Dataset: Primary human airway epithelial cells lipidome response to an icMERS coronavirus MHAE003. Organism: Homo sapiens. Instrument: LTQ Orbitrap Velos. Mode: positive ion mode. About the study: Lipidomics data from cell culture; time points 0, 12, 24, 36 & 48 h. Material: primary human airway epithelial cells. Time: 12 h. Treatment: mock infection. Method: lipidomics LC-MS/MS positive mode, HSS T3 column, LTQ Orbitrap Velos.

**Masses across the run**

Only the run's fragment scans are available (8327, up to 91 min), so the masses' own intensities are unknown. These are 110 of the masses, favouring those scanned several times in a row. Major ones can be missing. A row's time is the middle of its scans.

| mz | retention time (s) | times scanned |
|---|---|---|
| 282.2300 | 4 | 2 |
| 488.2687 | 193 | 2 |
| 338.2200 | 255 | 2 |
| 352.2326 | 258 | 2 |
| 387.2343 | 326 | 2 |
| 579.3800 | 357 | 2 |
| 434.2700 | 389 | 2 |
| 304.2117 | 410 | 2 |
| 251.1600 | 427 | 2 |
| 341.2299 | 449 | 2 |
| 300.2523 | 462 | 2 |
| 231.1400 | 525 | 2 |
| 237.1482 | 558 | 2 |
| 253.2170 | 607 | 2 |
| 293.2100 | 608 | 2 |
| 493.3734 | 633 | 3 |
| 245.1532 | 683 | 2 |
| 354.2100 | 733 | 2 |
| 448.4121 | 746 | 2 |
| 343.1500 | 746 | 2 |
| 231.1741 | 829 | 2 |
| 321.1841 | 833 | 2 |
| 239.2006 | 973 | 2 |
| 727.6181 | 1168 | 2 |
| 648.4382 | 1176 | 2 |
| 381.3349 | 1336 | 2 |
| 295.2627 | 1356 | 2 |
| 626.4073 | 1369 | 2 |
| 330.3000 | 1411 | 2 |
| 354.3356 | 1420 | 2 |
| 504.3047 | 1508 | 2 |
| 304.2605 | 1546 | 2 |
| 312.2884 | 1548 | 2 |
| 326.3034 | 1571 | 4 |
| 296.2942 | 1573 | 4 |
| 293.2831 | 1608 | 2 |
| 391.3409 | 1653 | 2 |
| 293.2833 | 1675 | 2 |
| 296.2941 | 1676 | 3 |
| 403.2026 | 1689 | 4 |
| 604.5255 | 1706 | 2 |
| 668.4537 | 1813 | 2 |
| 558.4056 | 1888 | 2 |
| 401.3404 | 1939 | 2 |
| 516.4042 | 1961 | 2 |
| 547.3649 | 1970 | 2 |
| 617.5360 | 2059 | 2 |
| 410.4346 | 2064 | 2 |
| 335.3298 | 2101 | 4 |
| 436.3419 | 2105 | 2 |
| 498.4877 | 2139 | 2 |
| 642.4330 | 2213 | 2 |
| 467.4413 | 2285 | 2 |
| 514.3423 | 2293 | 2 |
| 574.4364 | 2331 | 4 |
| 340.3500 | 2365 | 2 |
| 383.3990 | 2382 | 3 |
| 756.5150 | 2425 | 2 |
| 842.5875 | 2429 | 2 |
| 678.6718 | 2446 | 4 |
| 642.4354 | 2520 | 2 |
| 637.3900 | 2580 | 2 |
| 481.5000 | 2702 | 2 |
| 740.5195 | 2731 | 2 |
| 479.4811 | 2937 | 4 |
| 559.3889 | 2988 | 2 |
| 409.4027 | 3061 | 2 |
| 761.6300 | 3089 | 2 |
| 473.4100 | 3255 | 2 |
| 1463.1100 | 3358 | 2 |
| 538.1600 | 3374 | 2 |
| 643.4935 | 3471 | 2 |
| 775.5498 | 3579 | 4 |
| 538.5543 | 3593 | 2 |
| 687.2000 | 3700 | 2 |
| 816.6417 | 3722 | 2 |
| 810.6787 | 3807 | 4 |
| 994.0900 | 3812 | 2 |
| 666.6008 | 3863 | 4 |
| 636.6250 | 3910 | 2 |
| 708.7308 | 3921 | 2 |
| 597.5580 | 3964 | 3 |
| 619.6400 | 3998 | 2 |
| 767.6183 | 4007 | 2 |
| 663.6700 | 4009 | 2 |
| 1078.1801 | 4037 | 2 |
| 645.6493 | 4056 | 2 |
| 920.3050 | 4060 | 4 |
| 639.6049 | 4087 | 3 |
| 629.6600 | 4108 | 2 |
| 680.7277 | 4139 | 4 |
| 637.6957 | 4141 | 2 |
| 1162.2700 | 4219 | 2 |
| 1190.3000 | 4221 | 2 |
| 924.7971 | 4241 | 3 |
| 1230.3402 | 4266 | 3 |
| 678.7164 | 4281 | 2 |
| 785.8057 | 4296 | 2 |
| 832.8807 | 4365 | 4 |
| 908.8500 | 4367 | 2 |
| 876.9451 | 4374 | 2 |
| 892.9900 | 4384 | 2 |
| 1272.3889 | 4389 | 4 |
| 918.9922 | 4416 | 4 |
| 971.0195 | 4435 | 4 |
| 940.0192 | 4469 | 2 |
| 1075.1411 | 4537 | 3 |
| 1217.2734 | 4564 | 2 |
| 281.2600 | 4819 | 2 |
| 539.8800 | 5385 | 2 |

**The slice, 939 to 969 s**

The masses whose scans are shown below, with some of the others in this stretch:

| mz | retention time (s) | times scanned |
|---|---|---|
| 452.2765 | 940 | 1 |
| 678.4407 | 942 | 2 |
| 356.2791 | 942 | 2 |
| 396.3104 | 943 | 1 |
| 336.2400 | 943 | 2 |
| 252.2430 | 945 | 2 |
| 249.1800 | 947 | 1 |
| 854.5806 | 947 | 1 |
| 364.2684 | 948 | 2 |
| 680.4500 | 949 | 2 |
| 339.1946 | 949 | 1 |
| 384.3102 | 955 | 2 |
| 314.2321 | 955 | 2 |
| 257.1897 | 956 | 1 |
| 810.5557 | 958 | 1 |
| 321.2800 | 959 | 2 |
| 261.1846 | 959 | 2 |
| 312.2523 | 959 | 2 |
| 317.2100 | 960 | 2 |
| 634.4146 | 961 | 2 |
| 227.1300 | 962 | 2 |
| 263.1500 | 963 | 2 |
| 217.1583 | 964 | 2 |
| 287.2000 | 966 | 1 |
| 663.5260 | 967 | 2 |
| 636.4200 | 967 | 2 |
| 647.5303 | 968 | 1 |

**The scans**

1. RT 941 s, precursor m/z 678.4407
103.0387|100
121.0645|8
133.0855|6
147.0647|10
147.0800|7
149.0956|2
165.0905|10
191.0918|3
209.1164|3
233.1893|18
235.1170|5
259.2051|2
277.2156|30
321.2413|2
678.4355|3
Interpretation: Assigned ions: 277.2156 C18H29O2+, 233.1893 C16H25O+, 103.0387 C4H7O3+. C34H64NO12+; most likely C34H60O12 as [M+NH4]+. No structure assigned. Estimated probability 0.99.
Possible structures for C34H60O12 [M+NH4]+ (probability):
  CC(C)(C)CC(C)(C)c1ccc(OCCOCCOCCOCCOCCOCCOCCOCCOCCOCC(=O)O)cc1 (in silico): 14%
  CCCCCCCCc1ccc(OCCOCCOCCOCCOCCOCCOCCOCCOCCOCC(=O)O)cc1: 14%
  none of these: 72%

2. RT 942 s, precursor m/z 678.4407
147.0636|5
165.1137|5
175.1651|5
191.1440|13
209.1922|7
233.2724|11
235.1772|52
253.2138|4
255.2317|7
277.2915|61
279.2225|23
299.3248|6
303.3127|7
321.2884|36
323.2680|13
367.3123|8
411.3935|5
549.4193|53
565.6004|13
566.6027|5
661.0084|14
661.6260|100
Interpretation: Ion formula C34H64NO12+; adduct and structure open. A better scan would help confirm this. Some main peaks are unassigned, so the spectrum may be mixed.

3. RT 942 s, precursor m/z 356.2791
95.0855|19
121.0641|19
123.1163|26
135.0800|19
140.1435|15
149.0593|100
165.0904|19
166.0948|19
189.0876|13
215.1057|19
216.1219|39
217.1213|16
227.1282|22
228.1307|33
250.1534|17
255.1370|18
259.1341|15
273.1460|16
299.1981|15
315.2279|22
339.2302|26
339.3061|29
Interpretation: Fragments: 227.1282 C12H19O4+, 216.1219 C10H18NO4+, 149.0593 C9H9O2+, 123.1163 C9H15+. Best ion formula, uncertain: C20H38NO4+. Estimated probability 0.87.

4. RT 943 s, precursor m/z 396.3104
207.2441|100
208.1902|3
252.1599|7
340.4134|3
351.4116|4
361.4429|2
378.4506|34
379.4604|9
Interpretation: Best ion formula, uncertain: C23H42NO4+. A better scan would help confirm this. Some main peaks are unassigned, so the spectrum may be mixed.

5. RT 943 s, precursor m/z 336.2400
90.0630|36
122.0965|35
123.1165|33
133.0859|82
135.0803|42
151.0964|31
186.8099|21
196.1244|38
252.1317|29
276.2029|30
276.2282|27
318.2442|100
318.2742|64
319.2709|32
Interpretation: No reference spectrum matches. No formula scored well. Low-mass fragments fit 133.0859 C6H13O3+, 123.1165 C9H15+, 122.0965 C8H12N+.

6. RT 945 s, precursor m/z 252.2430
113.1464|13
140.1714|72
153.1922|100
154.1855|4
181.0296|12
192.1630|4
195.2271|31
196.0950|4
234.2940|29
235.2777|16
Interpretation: Ion formula C15H30N3+; adduct and structure open. A better scan would help confirm this. Some main peaks are unassigned, so the spectrum may be mixed.

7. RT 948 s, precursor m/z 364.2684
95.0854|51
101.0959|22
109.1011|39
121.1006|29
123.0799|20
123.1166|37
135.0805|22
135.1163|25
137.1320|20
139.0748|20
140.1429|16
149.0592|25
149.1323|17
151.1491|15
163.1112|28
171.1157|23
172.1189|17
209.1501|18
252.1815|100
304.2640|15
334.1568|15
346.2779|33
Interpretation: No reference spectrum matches. Candidate ion formulas, none certain: C18H38NO6+, score 0.55. Under C18H38NO6+: fragment formulas: 252.1815 C11H26NO5+, 109.1011 C8H13+, 95.0854 C7H11+.

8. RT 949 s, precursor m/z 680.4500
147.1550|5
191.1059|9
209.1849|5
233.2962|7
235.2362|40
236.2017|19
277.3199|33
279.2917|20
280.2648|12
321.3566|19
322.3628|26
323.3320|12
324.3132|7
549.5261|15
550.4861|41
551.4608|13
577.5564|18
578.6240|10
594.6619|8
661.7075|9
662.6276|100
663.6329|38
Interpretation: Best ion formula, uncertain: C34H64NO12+. The selected precursor is its M+2 isotope peak.

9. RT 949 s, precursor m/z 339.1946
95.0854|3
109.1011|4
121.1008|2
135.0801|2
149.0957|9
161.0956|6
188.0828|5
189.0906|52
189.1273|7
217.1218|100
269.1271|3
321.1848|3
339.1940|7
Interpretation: Assigned product ions: 217.1218 C14H17O2+, 189.1273 C13H17O+, 189.0906 C12H13O2+, 161.0956 C11H13O+, 149.0957 C10H13O+. Ion formula C22H27O3+; adduct and structure open. Estimated probability 1.00.

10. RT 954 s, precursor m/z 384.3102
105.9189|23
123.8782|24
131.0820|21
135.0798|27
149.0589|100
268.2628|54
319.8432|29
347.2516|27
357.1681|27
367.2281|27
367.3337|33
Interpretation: Assigned ions: 268.2628 C17H34NO+, 149.0589 C9H9O2+. Best ion formula, uncertain: C22H42NO4+.

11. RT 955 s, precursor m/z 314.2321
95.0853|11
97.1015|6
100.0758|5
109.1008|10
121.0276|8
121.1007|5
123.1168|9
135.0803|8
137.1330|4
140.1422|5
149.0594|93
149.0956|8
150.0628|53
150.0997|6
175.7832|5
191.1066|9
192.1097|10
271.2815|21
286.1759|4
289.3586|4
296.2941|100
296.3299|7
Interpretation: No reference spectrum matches. No formula scored well. Low-mass fragments fit 140.1422 C9H18N+, 123.1168 C9H15+, 109.1008 C8H13+, 97.1015 C7H13+, 95.0853 C7H11+.

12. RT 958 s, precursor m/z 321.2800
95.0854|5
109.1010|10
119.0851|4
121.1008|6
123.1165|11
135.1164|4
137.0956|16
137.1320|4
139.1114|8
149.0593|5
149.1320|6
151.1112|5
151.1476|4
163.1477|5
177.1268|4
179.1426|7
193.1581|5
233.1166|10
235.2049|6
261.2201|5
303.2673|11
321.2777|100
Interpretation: Assigned ions: 303.2673 C21H35O+, 137.0956 C9H13O+, 123.1165 C9H15+, 109.1010 C8H13+. C21H37O2+; most likely C21H36O2 as [M+H]+. No structure assigned. Estimated probability 0.76.

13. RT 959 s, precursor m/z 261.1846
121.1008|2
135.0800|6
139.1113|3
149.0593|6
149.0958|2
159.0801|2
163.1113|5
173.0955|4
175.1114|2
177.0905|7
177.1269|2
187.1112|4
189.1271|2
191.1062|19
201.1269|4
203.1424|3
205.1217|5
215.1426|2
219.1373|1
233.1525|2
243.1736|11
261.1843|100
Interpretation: Assigned ions: 243.1736 C17H23O+, 191.1062 C12H15O2+, 177.0905 C11H13O2+. C17H25O2+; most likely C17H24O2 as [M+H]+. No structure assigned. Estimated probability 0.85.

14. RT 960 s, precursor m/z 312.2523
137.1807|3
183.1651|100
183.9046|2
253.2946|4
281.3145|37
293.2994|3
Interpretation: Best ion formula, uncertain: C18H34NO3+. A better scan would help confirm this. Some main peaks are unassigned, so the spectrum may be mixed.

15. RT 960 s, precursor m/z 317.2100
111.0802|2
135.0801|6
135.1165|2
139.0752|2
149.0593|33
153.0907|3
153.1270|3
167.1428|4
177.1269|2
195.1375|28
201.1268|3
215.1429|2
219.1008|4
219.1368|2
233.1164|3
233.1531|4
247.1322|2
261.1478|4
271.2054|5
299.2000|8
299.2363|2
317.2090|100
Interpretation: Fragment formulas: 195.1375 C12H19O2+, 149.0593 C9H9O2+. Ion formula C20H29O3+; adduct and structure open. Estimated probability 1.00.

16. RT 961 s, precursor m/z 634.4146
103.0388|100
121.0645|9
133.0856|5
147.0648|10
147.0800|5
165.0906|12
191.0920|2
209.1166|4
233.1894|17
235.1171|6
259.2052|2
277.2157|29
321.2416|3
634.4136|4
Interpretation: Fragment formulas: 277.2157 C18H29O2+, 233.1894 C16H25O+, 103.0388 C4H7O3+. C32H60NO11+; most likely C32H56O11 as [M+NH4]+. No structure assigned. Estimated probability 0.92.
Possible structures for C32H56O11 [M+NH4]+ (probability):
  CC(C)(C)CC(C)(C)c1ccc(OCCOCCOCCOCCOCCOCCOCCOCCOCC(=O)O)cc1 (in silico): 16%
  CCCCCCCCc1ccc(OCCOCCOCCOCCOCCOCCOCCOCCOCC(=O)O)cc1: 7%
  CCCCCCCCc1ccccc1OCCOCCOCCOCCOCCOCCOCCOCCOCC(=O)O: 4%
  none of these: 73%

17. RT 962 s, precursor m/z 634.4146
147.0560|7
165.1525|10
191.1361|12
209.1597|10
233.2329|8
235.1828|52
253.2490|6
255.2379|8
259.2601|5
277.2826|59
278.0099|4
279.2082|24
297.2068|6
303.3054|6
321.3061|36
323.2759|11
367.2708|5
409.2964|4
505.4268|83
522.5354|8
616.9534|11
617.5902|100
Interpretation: Ion formula C32H60NO11+; adduct and structure open. A better scan would help confirm this. Some main peaks are unassigned, so the spectrum may be mixed.

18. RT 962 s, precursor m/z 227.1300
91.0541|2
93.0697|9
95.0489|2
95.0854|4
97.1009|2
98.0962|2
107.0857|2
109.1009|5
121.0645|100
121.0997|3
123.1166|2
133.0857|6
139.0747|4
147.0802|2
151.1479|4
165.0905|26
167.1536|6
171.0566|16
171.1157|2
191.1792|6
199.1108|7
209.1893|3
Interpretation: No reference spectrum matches. No formula scored well. Low-mass fragments fit 167.1536 C10H19N2+, 93.0697 C7H9+.

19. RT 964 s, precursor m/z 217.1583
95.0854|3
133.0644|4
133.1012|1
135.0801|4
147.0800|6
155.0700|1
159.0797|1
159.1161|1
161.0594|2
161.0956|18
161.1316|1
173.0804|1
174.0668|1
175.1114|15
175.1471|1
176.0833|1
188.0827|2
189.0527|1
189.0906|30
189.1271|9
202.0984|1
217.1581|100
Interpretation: Fragment formulas: 175.1114 C12H15O+, 161.0956 C11H13O+. Ion formula C15H21O+; adduct and structure open. Estimated probability 0.92.

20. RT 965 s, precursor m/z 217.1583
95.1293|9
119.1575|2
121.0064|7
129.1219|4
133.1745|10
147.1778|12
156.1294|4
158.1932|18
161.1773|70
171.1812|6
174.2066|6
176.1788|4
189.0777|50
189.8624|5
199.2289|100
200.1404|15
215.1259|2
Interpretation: Best ion formula, uncertain: C15H21O+. A better scan would help confirm this. Some main peaks are unassigned, so the spectrum may be mixed.

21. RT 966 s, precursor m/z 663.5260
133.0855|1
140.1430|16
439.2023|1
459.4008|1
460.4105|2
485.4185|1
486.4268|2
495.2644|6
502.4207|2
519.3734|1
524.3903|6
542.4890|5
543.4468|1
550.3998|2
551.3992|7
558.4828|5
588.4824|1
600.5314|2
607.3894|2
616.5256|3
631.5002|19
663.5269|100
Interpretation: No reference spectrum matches. No formula scored well. Neutral losses: CH4O to 631.5002. Low-mass fragments fit 140.1430 C9H18N+.

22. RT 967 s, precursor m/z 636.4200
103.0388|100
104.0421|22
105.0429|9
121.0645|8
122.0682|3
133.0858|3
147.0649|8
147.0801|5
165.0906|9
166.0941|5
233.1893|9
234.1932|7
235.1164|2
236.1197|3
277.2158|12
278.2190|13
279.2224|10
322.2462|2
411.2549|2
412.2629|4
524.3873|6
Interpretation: Best ion formula, uncertain: C32H60NO11+. The selected precursor is its M+2 isotope peak. Estimated probability 0.59.

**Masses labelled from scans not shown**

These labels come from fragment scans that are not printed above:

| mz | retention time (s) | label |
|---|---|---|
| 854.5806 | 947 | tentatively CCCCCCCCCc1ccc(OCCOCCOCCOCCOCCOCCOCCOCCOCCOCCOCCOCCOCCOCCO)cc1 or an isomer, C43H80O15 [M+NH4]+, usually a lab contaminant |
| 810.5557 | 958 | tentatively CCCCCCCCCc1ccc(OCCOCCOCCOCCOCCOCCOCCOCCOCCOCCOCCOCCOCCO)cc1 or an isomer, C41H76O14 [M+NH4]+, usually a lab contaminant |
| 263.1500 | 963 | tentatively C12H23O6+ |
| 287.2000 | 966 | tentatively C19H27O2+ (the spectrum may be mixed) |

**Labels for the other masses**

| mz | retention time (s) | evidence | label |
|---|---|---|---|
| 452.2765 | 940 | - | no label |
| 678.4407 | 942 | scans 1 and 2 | probably C34H60O12 [M+NH4]+, in a PEG-type series, so probably a contaminant |
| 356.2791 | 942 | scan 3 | tentatively C20H38NO4+ |
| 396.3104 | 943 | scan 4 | tentatively C23H42NO4+ (the spectrum may be mixed) |
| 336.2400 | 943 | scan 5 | no label |
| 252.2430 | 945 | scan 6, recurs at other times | probably C15H30N3+ (the spectrum may be mixed) (perhaps background, or a peak's tail) |
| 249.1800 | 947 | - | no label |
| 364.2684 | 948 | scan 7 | no label |
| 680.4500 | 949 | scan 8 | perhaps an isotope peak of C34H64NO12+ |
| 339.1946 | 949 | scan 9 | C22H27O3+ |
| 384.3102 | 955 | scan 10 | tentatively C22H42NO4+ |
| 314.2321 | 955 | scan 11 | no label |
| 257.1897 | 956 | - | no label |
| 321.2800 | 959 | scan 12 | probably C21H36O2 [M+H]+ |
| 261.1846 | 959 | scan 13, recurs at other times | probably C17H24O2 [M+H]+ (perhaps background, or a peak's tail) |
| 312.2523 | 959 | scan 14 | tentatively C18H34NO3+ (the spectrum may be mixed) |
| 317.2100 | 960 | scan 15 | C20H29O3+ |
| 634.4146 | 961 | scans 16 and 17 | probably C32H56O11 [M+NH4]+ |
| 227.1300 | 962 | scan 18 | no label |
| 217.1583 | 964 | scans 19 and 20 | C15H21O+ |
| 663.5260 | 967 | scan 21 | no label |
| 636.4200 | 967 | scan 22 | perhaps an isotope peak of C32H60NO11+ |
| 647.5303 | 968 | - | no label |